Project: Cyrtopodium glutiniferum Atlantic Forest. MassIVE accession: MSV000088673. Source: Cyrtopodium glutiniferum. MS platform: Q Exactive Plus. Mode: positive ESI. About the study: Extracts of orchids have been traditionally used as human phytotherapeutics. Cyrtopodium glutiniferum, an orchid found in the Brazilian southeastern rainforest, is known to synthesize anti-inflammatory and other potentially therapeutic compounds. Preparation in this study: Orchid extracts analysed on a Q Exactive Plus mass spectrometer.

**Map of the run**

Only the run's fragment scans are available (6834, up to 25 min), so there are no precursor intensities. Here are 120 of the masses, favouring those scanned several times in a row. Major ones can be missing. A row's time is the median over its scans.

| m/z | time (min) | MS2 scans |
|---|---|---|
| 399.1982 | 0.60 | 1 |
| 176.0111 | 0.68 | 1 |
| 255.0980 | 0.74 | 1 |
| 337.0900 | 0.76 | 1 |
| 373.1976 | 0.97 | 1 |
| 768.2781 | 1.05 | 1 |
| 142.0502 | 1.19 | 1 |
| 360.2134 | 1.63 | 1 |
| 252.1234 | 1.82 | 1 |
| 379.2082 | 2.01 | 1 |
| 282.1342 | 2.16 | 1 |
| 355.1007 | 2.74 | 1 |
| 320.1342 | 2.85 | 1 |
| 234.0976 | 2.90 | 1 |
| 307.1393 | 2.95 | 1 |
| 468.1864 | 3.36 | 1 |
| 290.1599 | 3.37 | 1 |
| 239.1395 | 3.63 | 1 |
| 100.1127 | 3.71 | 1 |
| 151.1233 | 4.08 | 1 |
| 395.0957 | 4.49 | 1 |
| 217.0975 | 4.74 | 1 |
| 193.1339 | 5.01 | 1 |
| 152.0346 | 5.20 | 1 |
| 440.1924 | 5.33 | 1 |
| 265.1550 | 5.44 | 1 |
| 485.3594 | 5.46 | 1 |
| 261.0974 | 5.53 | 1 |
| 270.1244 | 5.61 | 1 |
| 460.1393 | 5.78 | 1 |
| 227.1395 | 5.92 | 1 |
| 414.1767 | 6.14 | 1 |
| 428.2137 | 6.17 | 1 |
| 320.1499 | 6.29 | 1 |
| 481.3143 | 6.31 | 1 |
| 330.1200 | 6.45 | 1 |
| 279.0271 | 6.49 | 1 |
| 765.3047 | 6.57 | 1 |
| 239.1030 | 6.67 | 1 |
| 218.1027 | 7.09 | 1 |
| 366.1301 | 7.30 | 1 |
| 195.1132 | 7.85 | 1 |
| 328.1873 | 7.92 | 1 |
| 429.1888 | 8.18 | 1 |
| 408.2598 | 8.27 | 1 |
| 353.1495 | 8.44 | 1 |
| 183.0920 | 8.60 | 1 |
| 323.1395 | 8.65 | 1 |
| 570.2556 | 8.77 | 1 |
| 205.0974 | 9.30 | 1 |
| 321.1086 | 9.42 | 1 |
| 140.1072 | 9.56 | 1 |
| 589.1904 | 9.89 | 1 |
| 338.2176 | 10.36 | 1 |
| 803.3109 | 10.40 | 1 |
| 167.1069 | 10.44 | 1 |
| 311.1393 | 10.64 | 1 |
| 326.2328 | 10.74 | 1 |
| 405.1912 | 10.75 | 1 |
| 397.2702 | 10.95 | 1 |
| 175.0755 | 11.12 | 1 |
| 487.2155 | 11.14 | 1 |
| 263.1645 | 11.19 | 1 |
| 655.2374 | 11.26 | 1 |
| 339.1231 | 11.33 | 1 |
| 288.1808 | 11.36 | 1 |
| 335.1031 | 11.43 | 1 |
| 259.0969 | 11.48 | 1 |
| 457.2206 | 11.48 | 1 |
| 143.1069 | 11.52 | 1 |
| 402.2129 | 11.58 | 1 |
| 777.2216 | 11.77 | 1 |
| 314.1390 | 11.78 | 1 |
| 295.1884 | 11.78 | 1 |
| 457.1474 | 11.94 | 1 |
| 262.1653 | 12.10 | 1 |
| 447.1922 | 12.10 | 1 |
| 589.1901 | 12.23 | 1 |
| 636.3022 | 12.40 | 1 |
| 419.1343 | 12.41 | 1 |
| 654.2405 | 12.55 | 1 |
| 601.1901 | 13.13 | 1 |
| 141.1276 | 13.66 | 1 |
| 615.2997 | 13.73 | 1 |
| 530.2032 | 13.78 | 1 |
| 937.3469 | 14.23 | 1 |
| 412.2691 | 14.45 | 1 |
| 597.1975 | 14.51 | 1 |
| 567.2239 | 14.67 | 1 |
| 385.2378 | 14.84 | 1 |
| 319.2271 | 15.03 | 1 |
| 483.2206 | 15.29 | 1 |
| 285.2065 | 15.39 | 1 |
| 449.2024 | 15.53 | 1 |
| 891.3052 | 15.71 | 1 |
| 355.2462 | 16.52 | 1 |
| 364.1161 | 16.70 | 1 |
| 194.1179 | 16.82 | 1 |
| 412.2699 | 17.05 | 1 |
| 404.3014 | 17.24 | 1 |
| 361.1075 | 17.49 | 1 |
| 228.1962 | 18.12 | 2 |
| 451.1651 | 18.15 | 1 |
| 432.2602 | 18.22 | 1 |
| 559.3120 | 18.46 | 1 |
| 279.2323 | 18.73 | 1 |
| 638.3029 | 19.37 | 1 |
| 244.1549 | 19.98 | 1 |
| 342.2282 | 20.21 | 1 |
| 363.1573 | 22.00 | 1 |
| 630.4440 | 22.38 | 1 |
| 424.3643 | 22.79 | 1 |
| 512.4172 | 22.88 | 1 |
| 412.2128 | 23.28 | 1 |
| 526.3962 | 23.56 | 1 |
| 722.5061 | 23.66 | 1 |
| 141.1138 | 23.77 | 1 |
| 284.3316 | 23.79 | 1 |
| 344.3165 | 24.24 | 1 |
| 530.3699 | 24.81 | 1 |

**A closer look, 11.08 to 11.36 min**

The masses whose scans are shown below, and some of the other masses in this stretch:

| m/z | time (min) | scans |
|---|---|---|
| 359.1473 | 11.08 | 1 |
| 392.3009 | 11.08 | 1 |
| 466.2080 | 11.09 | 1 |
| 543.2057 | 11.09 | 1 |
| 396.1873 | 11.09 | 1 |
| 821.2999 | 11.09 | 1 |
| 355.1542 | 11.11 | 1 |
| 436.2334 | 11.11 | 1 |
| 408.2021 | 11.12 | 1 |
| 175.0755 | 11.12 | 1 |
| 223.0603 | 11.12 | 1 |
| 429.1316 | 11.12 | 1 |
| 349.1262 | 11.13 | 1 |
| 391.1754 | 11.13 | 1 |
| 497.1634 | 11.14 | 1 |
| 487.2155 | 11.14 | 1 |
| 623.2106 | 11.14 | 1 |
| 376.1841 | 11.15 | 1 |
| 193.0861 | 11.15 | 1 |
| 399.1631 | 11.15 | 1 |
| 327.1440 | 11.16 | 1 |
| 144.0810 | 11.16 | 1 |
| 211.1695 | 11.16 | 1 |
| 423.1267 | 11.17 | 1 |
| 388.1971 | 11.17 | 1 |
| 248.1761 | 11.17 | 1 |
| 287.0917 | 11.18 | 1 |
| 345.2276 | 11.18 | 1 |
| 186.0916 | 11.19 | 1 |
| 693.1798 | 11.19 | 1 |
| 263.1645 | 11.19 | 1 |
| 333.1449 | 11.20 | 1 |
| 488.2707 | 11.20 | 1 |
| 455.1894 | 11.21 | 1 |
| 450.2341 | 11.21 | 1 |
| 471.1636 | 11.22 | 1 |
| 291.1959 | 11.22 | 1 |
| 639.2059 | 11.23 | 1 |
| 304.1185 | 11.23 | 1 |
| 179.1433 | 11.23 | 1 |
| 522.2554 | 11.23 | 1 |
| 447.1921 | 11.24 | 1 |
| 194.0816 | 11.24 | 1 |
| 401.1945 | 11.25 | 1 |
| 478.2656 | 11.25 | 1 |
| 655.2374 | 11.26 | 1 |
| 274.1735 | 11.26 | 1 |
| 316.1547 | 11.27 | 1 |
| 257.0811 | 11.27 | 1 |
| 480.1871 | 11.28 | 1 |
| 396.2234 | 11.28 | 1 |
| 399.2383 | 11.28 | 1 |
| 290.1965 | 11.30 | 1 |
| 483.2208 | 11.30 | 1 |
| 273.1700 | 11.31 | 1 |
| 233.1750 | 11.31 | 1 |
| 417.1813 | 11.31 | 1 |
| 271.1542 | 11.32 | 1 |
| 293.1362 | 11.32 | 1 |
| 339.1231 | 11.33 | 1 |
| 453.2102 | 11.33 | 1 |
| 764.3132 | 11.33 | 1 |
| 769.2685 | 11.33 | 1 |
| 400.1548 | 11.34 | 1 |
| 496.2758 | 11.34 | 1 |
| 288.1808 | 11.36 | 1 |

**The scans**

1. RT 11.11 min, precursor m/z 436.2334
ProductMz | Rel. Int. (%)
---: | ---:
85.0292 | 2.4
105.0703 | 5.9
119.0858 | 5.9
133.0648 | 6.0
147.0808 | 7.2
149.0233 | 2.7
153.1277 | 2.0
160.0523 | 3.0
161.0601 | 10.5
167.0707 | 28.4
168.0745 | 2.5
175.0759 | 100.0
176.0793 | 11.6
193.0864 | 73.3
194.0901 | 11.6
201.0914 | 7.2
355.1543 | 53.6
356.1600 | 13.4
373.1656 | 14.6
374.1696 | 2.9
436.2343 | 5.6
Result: Likely formula C23H30O7 ([M+NH4]+, ion C23H34NO7+). Estimated probability 0.75.
Annotated peaks: 105.0703: C8H9+; 119.0858: C9H11+; 133.0648: C9H9O+; 147.0808: C10H11O+; 161.0601: C10H9O2+; 167.0707: C9H11O3+; 175.0759: C11H11O2+; 193.0864: C11H13O3+; 201.0914: C13H13O2+; 373.1656: C21H25O6+; 436.2343: C23H34NO7+ precursor

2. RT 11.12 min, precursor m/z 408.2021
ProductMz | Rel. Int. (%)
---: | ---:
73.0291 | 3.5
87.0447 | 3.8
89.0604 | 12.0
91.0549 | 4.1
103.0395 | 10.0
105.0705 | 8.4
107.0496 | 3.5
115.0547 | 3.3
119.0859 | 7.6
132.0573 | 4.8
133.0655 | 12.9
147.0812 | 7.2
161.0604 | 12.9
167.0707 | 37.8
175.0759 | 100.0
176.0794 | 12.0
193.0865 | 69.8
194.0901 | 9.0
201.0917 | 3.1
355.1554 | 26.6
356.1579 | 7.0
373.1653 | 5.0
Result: Likely formula C21H26O7 ([M+NH4]+, ion C21H30NO7+). Estimated probability 0.99.
Annotated peaks: 89.0604: C4H9O2+; 91.0549: C7H7+; 103.0395: C4H7O3+; 105.0705: C8H9+; 119.0859: C9H11+; 133.0655: C9H9O+; 147.0812: C10H11O+; 161.0604: C10H9O2+; 167.0707: C9H11O3+; 175.0759: C11H11O2+; 193.0865: C11H13O3+; 355.1554: C21H23O5+ loss of 2 H2O + NH3; 373.1653: C21H25O6+ loss of H2O + NH3

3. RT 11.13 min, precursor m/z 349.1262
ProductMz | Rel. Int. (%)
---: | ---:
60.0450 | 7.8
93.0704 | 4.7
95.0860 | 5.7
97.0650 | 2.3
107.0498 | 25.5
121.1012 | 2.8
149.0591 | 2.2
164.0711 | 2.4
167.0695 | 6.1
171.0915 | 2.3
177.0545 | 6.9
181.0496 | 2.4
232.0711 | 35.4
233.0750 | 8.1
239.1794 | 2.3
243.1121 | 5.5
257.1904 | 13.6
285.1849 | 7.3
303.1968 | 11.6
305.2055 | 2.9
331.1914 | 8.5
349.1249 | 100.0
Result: By mass alone: 107.0498 C7H7O+, 97.0650 C6H9O+, 95.0860 C7H11+, 93.0704 C7H9+, 60.0450 C2H6NO+. No formula scored well. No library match.

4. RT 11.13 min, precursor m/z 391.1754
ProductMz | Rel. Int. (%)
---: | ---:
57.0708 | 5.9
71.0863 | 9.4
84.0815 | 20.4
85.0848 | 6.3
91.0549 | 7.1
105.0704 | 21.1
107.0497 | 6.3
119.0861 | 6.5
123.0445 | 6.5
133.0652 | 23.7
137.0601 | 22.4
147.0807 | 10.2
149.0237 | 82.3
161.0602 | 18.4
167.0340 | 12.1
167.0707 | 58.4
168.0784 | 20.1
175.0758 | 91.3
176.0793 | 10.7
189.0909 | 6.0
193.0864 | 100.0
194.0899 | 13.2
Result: Comes out with scan 2, and together they fit one molecule, C21H26O7, as [M+NH4]+ there and [M+H]+ here. Without that clue: By mass alone: 149.0237 C8H5O3+, 147.0807 C10H11O+, 123.0445 C7H7O2+, 119.0861 C9H11+, 107.0497 C7H7O+, 105.0704 C8H9+, 91.0549 C7H7+, 84.0815 C5H10N+, 71.0863 C5H11+. Often a marker: 149.0237 (phthalate), 84.0815 (lysine or pipecolate immonium); isomers are possible. No formula scored well. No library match.

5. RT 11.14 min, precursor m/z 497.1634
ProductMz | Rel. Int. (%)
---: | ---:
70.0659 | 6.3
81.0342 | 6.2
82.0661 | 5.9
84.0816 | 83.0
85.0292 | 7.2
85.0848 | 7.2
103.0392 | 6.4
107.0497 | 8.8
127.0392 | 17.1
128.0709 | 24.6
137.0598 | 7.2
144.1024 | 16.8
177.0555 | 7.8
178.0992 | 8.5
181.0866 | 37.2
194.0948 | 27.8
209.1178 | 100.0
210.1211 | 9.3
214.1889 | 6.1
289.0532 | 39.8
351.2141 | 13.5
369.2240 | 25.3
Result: By mass alone: 144.1024 C7H14NO2+, 128.0709 C6H10NO2+, 127.0392 C6H7O3+, 107.0497 C7H7O+, 103.0392 C4H7O3+, 85.0292 C4H5O2+, 84.0816 C5H10N+, 81.0342 C5H5O+, 70.0659 C4H8N+. Often a marker: 84.0816 (lysine or pipecolate immonium); isomers are possible. No formula scored well. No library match.

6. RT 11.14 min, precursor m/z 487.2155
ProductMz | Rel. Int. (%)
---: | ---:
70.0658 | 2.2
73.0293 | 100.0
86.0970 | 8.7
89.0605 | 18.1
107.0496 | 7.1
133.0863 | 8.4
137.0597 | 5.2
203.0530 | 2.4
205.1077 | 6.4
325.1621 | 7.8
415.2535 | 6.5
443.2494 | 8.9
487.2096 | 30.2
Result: Likely formula C21H36O11 ([M+Na]+, ion C21H36NaO11+). A better scan would help confirm this. Estimated probability 0.89.
Annotated peaks: 73.0293: C3H5O2+; 89.0605: C4H9O2+; 107.0496: C7H7O+; 133.0863: C6H13O3+; 137.0597: C8H9O2+; 205.1077: C9H17O5+

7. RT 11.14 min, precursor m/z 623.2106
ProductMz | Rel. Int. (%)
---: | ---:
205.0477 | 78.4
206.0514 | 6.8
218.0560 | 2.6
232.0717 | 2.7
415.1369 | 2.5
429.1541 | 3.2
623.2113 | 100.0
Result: Likely formula C31H36O12 ([M+Na]+, ion C31H36NaO12+). Estimated probability 0.89.
Annotated peaks: 205.0477: C9H10NaO4+; 429.1541: C21H26NaO8+; 623.2113: C31H36NaO12+ precursor

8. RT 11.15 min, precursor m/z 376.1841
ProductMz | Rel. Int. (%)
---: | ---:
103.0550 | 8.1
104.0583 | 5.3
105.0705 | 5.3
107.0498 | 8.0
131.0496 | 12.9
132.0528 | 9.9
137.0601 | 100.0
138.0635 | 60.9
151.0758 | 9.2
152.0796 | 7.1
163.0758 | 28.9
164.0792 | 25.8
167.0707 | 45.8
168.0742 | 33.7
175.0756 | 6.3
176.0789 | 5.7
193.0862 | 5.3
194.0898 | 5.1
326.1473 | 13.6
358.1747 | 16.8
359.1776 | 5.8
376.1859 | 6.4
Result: Losses from the precursor: H2O to 358.1747. By mass alone: 107.0498 C7H7O+, 105.0705 C8H9+, 103.0550 C8H7+. No formula scored well. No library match.

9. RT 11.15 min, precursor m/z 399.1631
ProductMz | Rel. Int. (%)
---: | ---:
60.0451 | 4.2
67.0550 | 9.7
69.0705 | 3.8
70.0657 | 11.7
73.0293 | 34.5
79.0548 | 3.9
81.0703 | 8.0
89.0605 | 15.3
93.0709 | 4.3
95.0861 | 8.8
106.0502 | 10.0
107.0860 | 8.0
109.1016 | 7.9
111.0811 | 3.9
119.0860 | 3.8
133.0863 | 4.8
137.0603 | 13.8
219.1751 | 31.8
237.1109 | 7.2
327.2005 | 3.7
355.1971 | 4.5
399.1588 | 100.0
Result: Losses from the precursor: C6H10O5 to 237.1109. By mass alone: 133.0863 C6H13O3+, 119.0860 C9H11+, 111.0811 C7H11O+, 109.1016 C8H13+, 107.0860 C8H11+, 106.0502 C3H8NO3+, 95.0861 C7H11+, 89.0605 C4H9O2+, 81.0703 C6H9+, 79.0548 C6H7+, 73.0293 C3H5O2+, 70.0657 C4H8N+, 69.0705 C5H9+, 67.0550 C5H7+, 60.0451 C2H6NO+. Often a marker: 89.0605 (polyethylene glycol unit), 70.0657 (proline immonium); isomers are possible. No formula scored well. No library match.

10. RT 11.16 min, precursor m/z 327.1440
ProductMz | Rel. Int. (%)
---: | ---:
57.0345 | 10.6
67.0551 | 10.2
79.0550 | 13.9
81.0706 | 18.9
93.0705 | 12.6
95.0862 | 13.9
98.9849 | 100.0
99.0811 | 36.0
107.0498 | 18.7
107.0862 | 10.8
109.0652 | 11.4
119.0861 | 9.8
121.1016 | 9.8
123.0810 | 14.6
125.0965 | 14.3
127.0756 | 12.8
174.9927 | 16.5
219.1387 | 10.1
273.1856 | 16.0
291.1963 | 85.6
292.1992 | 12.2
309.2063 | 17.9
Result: Tentative composition C16H23O7+. Another ion of the same compound would help confirm this. Some main peaks are unassigned, so the spectrum may be mixed.

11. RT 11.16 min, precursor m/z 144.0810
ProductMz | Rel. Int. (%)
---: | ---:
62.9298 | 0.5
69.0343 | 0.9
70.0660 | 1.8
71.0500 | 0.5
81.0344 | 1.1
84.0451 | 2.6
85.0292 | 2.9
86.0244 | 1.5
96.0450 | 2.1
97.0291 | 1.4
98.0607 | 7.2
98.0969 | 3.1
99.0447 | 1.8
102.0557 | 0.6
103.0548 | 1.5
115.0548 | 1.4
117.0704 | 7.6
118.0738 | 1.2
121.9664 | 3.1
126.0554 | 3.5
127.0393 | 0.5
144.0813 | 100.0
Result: Tentative composition C10H10N+.

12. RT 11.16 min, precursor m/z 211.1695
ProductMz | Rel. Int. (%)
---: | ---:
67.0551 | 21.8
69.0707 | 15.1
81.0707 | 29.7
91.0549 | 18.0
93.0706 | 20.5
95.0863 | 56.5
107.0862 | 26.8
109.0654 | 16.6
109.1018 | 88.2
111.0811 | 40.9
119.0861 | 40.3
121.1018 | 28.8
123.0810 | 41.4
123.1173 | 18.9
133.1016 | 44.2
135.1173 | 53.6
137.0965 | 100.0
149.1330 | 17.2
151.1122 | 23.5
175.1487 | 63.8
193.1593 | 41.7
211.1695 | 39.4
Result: The ion is C13H23O2+. Estimated probability 1.00.
Annotated peaks: 67.0551: C5H7+; 69.0707: C5H9+; 81.0707: C6H9+; 91.0549: C7H7+; 93.0706: C7H9+; 95.0863: C7H11+; 107.0862: C8H11+; 109.0654: C7H9O+; 109.1018: C8H13+; 111.0811: C7H11O+; 121.1018: C9H13+ loss of C4H10O2; 123.0810: C8H11O+ loss of C5H12O; 123.1173: C9H15+ loss of C4H8O2; 133.1016: C10H13+; 135.1173: C10H15+ loss of C3H8O2; 137.0965: C9H13O+ loss of C4H10O; 149.1330: C11H17+ loss of C2H6O2; 151.1122: C10H15O+ loss of C3H8O; 175.1487: C13H19+ loss of 2 H2O; 193.1593: C13H21O+ loss of H2O; 211.1695: C13H23O2+ precursor

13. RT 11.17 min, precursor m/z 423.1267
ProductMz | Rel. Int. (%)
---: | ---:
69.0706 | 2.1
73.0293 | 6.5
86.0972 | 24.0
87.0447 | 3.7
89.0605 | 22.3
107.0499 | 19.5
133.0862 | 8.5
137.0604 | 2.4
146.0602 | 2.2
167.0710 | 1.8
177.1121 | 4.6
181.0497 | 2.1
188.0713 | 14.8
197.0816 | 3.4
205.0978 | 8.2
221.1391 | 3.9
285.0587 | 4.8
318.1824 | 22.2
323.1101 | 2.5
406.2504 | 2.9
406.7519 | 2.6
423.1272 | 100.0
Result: By mass alone: 137.0604 C8H9O2+, 133.0862 C6H13O3+, 107.0499 C7H7O+, 89.0605 C4H9O2+, 87.0447 C4H7O2+, 86.0972 C5H12N+, 69.0706 C5H9+. Often a marker: 133.0862 (polyethylene glycol unit), 89.0605 (polyethylene glycol unit), 86.0972 (leucine or isoleucine immonium); isomers are possible. No formula scored well. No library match.

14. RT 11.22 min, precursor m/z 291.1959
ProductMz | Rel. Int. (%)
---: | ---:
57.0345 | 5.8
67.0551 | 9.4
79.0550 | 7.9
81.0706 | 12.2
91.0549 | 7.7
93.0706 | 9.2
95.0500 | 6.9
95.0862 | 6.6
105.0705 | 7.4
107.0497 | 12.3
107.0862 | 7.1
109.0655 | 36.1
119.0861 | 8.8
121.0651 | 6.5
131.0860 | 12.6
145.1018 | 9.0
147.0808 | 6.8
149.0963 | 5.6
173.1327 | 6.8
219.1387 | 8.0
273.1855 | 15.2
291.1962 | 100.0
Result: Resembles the [M+H-H2O]+ spectrum of FA 18:3;O2 (m/z 293.2111); the precursor differs by -H2. That gives C18H27O3+. Treat the relationship as a lead only.
Annotated peaks: 57.0345: C3H5O+; 67.0551: C5H7+; 79.0550: C6H7+; 81.0706: C6H9+; 91.0549: C7H7+; 93.0706: C7H9+; 95.0500: C6H7O+; 95.0862: C7H11+; 105.0705: C8H9+; 107.0497: C7H7O+; 107.0862: C8H11+; 109.0655: C7H9O+; 119.0861: C9H11+; 121.0651: C8H9O+; 131.0860: C10H11+; 145.1018: C11H13+; 147.0808: C10H11O+; 149.0963: C10H13O+; 273.1855: C18H25O2+ loss of H2O; 291.1962: C18H27O3+ precursor

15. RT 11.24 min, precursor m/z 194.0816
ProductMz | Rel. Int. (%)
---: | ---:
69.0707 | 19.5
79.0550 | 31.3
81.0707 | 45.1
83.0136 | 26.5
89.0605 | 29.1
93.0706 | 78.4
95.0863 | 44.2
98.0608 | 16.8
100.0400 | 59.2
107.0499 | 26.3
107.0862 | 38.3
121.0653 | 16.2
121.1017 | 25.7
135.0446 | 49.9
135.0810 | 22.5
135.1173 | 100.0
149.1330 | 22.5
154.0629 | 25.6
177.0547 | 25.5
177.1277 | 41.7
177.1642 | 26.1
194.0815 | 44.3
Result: Tentative composition C10H12NO3+. Estimated probability 0.79.
Annotated peaks: 69.0707: C5H9+; 79.0550: C6H7+; 81.0707: C6H9+; 83.0136: C4H3O2+; 89.0605: C4H9O2+; 93.0706: C7H9+; 95.0863: C7H11+ loss of C3HNO3; 98.0608: C5H8NO+ loss of C5H4O2; 100.0400: C4H6NO2+ loss of C6H6O; 107.0499: C7H7O+ loss of C3H5NO2; 107.0862: C8H11+ loss of C2HNO3; 121.0653: C8H9O+ loss of C2H3NO2; 135.0446: C8H7O2+ loss of C2H5NO; 135.0810: C9H11O+ loss of CHNO2; 154.0629: C8H10O3+•; 177.0547: C10H9O3+ loss of NH3; 194.0815: C10H12NO3+ precursor

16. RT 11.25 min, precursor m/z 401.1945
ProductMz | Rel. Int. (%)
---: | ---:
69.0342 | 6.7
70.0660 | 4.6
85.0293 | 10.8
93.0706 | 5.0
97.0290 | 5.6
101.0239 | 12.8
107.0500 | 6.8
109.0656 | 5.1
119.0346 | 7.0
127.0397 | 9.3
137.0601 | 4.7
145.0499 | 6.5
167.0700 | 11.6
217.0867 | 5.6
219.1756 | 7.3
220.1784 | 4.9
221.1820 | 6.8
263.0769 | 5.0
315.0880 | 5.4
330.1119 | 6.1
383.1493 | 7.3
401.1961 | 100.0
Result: By mass alone: 127.0397 C6H7O3+, 119.0346 C4H7O4+, 109.0656 C7H9O+, 107.0500 C7H7O+, 101.0239 C4H5O3+, 97.0290 C5H5O2+, 93.0706 C7H9+, 85.0293 C4H5O2+, 70.0660 C4H8N+, 69.0342 C4H5O+. Often a marker: 70.0660 (proline immonium); isomers are possible. No formula scored well. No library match.

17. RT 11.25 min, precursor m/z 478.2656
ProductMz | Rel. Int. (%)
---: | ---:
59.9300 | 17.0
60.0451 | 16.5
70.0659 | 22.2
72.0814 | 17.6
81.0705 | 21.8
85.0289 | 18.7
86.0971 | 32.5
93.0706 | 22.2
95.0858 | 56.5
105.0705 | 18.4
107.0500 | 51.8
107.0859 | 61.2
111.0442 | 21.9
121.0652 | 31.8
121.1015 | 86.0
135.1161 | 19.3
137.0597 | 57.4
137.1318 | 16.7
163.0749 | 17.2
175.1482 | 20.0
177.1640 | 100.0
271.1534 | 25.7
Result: Tentative composition C22H40NO10+. Estimated probability 0.79.
Annotated peaks: 81.0705: C6H9+; 85.0289: C4H5O2+; 93.0706: C7H9+; 95.0858: C7H11+; 105.0705: C8H9+; 107.0500: C7H7O+; 107.0859: C8H11+; 111.0442: C6H7O2+; 121.0652: C8H9O+; 121.1015: C9H13+; 137.0597: C8H9O2+; 175.1482: C13H19+; 177.1640: C13H21+

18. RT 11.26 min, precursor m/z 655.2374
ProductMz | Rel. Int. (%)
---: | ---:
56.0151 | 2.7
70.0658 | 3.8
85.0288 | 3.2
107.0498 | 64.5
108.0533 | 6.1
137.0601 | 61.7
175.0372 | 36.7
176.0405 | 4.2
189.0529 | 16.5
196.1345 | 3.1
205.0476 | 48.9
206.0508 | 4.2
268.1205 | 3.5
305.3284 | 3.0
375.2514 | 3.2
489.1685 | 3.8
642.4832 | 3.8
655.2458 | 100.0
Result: By mass alone: 107.0498 C7H7O+, 70.0658 C4H8N+. No formula scored well. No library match.

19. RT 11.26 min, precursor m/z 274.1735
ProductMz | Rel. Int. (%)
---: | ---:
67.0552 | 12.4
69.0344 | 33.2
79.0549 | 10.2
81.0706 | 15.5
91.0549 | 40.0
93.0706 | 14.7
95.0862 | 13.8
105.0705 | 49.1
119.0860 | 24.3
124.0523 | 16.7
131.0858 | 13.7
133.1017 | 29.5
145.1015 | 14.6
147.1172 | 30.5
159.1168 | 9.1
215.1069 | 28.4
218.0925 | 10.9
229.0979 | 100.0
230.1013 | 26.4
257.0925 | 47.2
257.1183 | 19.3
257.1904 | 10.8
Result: Tentative composition C14H25O5+. The selected precursor is its M+1 isotope peak. Estimated probability 0.66.

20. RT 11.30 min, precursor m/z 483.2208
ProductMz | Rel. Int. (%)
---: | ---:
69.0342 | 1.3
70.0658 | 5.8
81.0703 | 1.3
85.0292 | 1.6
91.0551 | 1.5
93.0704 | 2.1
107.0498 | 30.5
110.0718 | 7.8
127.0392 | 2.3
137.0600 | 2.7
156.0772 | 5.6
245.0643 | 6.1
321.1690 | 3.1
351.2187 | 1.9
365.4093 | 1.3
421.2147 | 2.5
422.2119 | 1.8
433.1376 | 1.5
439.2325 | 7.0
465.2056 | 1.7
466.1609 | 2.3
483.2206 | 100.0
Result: Losses from the precursor: CO2 to 439.2325, C6H10O5 to 321.1690. By mass alone: 156.0772 C6H10N3O2+, 127.0392 C6H7O3+, 110.0718 C5H8N3+, 107.0498 C7H7O+, 93.0704 C7H9+, 85.0292 C4H5O2+, 70.0658 C4H8N+. Often a marker: 110.0718 (histidine immonium), 70.0658 (proline immonium); isomers are possible. Candidate ion formulas, none certain: C20H31N6O8+ 0.12. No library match.

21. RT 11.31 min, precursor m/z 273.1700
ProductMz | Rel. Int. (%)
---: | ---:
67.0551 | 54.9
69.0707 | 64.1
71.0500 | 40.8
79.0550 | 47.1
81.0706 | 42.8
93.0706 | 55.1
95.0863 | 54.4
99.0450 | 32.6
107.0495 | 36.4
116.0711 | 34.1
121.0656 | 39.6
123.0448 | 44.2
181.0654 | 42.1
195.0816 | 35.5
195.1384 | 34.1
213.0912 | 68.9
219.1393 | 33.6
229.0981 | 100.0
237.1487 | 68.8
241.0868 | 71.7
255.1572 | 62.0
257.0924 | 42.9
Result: Losses from the precursor: 2 H2O to 237.1487, 3 H2O to 219.1393. By mass alone: 99.0450 C5H7O2+, 95.0863 C7H11+, 93.0706 C7H9+, 81.0706 C6H9+, 79.0550 C6H7+, 71.0500 C4H7O+, 69.0707 C5H9+. No formula scored well. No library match.

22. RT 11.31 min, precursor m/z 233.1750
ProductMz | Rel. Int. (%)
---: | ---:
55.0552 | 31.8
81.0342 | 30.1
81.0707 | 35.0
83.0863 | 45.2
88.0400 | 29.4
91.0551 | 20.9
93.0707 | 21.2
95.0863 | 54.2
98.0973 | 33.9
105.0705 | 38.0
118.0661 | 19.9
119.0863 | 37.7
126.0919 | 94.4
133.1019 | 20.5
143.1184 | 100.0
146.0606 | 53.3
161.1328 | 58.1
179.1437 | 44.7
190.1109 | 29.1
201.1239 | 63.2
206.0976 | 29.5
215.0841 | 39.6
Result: Likely formula C12H24O4 ([M+H]+, ion C12H25O4+).

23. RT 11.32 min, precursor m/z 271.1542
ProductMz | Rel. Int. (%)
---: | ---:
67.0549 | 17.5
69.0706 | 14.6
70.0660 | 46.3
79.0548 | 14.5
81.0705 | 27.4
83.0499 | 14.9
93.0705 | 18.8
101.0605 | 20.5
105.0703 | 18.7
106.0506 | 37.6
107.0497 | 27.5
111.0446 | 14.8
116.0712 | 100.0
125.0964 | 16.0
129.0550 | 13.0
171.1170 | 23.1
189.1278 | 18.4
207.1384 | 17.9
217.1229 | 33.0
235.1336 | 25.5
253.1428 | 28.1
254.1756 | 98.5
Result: Losses from the precursor: 2 H2O to 235.1336, 3 H2O to 217.1229, CH2O2 + H2O to 207.1384, C6H10O4 to 125.0964. By mass alone: 129.0550 C6H9O3+, 125.0964 C8H13O+, 111.0446 C6H7O2+, 107.0497 C7H7O+, 106.0506 C3H8NO3+, 105.0703 C8H9+, 101.0605 C5H9O2+, 93.0705 C7H9+, 83.0499 C5H7O+, 81.0705 C6H9+, 79.0548 C6H7+, 69.0706 C5H9+, 67.0549 C5H7+. No formula scored well. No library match.

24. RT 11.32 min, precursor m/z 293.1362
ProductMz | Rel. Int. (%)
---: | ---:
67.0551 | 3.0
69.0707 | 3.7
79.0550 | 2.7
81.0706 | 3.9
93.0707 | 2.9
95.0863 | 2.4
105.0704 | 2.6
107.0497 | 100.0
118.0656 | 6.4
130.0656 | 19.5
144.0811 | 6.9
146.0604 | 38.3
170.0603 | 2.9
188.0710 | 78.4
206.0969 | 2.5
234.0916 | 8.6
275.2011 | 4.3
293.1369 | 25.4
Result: Tentative composition C14H22NaO5+. A better scan would help confirm this. Some main peaks are unassigned, so the spectrum may be mixed.

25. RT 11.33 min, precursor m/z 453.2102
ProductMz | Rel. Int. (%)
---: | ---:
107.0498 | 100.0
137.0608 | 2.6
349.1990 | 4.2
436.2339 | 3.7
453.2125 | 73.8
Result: By mass alone: 107.0498 C7H7O+. No formula scored well. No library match.

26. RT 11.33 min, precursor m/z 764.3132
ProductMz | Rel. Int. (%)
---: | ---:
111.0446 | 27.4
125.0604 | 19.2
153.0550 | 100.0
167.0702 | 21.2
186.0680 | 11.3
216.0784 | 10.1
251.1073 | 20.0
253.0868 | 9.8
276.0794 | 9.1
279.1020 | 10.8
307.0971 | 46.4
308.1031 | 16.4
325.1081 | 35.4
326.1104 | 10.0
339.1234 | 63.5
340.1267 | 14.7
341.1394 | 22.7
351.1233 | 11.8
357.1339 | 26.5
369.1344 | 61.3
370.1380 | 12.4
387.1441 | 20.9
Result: [M+NH4]+ of C37H46O16; a weak lead is COc1cc(C(O)C(CO)Oc2c(OC)cc(C3Oc4c(OC)cc(C=CCO)cc4C3COC3OC(CO)C(O)C(O)C3O)cc2OC)ccc1O or something close to it. Estimated probability 0.51.
Annotated peaks: 111.0446: C6H7O2+; 125.0604: C7H9O2+; 153.0550: C8H9O3+; 167.0702: C9H11O3+; 186.0680: C12H10O2+•; 216.0784: C13H12O3+•; 251.1073: C17H15O2+; 253.0868: C16H13O3+; 279.1020: C18H15O3+; 307.0971: C19H15O4+; 325.1081: C19H17O5+; 339.1234: C20H19O5+; 341.1394: C20H21O5+; 369.1344: C21H21O6+

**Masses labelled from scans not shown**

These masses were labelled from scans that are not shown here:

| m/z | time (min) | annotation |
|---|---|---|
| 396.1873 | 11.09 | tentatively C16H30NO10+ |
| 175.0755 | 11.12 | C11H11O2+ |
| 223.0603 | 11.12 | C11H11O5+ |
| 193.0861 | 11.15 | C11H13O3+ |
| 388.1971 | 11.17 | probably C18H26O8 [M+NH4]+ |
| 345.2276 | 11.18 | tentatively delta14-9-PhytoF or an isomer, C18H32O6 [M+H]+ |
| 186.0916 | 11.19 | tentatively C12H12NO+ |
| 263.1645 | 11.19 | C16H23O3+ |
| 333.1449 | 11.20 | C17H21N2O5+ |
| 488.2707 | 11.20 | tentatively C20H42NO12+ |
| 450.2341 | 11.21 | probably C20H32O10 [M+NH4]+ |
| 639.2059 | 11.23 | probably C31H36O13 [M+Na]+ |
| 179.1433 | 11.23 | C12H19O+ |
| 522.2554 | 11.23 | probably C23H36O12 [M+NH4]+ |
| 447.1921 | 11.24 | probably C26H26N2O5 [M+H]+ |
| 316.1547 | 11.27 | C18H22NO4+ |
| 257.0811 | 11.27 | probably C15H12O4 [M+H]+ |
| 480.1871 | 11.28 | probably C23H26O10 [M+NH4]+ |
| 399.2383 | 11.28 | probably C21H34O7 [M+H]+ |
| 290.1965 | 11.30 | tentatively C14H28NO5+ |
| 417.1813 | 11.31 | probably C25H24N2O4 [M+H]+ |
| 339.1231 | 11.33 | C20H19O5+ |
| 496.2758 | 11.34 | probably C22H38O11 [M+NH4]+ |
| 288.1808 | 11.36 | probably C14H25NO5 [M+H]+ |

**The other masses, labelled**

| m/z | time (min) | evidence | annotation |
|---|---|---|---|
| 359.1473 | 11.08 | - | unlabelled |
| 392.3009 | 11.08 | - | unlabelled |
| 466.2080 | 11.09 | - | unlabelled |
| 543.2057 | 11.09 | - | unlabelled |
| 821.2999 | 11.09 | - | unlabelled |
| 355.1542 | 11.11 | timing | probably [M+H-2H2O]+ of the molecule that gives 408.2021 (C21H26O7) |
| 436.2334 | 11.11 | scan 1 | probably C23H30O7 [M+NH4]+ |
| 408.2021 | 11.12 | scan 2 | probably C21H26O7 [M+NH4]+ |
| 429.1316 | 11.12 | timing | probably [M+K]+ of the molecule that gives 408.2021 (C21H26O7) |
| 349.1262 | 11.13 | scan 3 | unlabelled |
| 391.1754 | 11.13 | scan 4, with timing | probably [M+H]+ of the molecule that gives 408.2021 (C21H26O7) |
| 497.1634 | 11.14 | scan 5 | unlabelled |
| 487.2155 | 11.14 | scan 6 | probably C21H36O11 [M+Na]+ |
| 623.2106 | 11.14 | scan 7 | probably C31H36O12 [M+Na]+ |
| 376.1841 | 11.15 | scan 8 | unlabelled |
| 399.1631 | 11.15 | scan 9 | unlabelled |
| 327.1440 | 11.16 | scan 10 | tentatively C16H23O7+ (the spectrum may be mixed) |
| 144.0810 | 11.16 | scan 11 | tentatively C10H10N+ |
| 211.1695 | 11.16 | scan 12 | C13H23O2+ |
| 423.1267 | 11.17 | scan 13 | unlabelled |
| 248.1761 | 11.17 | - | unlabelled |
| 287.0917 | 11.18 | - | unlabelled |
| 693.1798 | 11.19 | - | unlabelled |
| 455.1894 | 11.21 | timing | probably [M+Na]+ of the molecule that gives 450.2341 (C20H32O10) |
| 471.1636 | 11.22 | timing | probably [M+K]+ of the molecule that gives 450.2341 (C20H32O10) |
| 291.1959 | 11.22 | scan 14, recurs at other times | C18H27O3+ (perhaps background, or a peak's tail) |
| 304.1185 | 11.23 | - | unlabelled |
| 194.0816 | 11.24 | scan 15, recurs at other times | tentatively C10H12NO3+ (perhaps background, or a peak's tail) |
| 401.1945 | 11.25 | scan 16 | unlabelled |
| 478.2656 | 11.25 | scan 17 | tentatively C22H40NO10+ |
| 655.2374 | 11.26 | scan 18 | unlabelled |
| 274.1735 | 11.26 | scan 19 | perhaps an isotope peak of C14H25O5+ |
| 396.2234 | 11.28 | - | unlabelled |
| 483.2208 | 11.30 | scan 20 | unlabelled |
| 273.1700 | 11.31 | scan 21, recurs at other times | unlabelled (perhaps background, or a peak's tail) |
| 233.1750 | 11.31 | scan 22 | probably C12H24O4 [M+H]+ |
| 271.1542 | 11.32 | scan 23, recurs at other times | unlabelled (perhaps background, or a peak's tail) |
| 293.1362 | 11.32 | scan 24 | tentatively C14H22NaO5+ (the spectrum may be mixed) |
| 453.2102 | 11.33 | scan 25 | unlabelled |
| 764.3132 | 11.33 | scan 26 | tentatively COc1cc(C(O)C(CO)Oc2c(OC)cc(C3Oc4c(OC)cc(C=CCO)cc4C3COC3OC(CO)C(O)C(O)C3O)cc2OC)ccc1O or an isomer, C37H46O16 [M+NH4]+ |
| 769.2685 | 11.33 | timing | probably [M+Na]+ of the molecule that gives 764.3132 (C37H46O16) |
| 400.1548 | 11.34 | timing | probably [M+H-NH3]+ of the molecule that gives 417.1813 (C25H24N2O4) |

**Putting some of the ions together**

- At 11.12 min, 4 masses probably come from one molecule, C21H26O7: 408.2021 [M+NH4]+, 391.1754 [M+H]+, 429.1316 [M+K]+ and 355.1542 [M+H-2H2O]+.
- At 11.21 min, 3 masses probably come from one molecule, C20H32O10: 450.2341 [M+NH4]+, 455.1894 [M+Na]+ and 471.1636 [M+K]+.
- At 11.31 min, 2 masses probably come from one molecule, C25H24N2O4: 417.1813 [M+H]+ and 400.1548 [M+H-NH3]+.
- At 11.33 min, 2 masses probably come from one molecule, tentatively COc1cc(C(O)C(CO)Oc2c(OC)cc(C3Oc4c(OC)cc(C=CCO)cc4C3COC3OC(CO)C(O)C(O)C3O)cc2OC)ccc1O or an isomer (C37H46O16): 764.3132 [M+NH4]+ and 769.2685 [M+Na]+.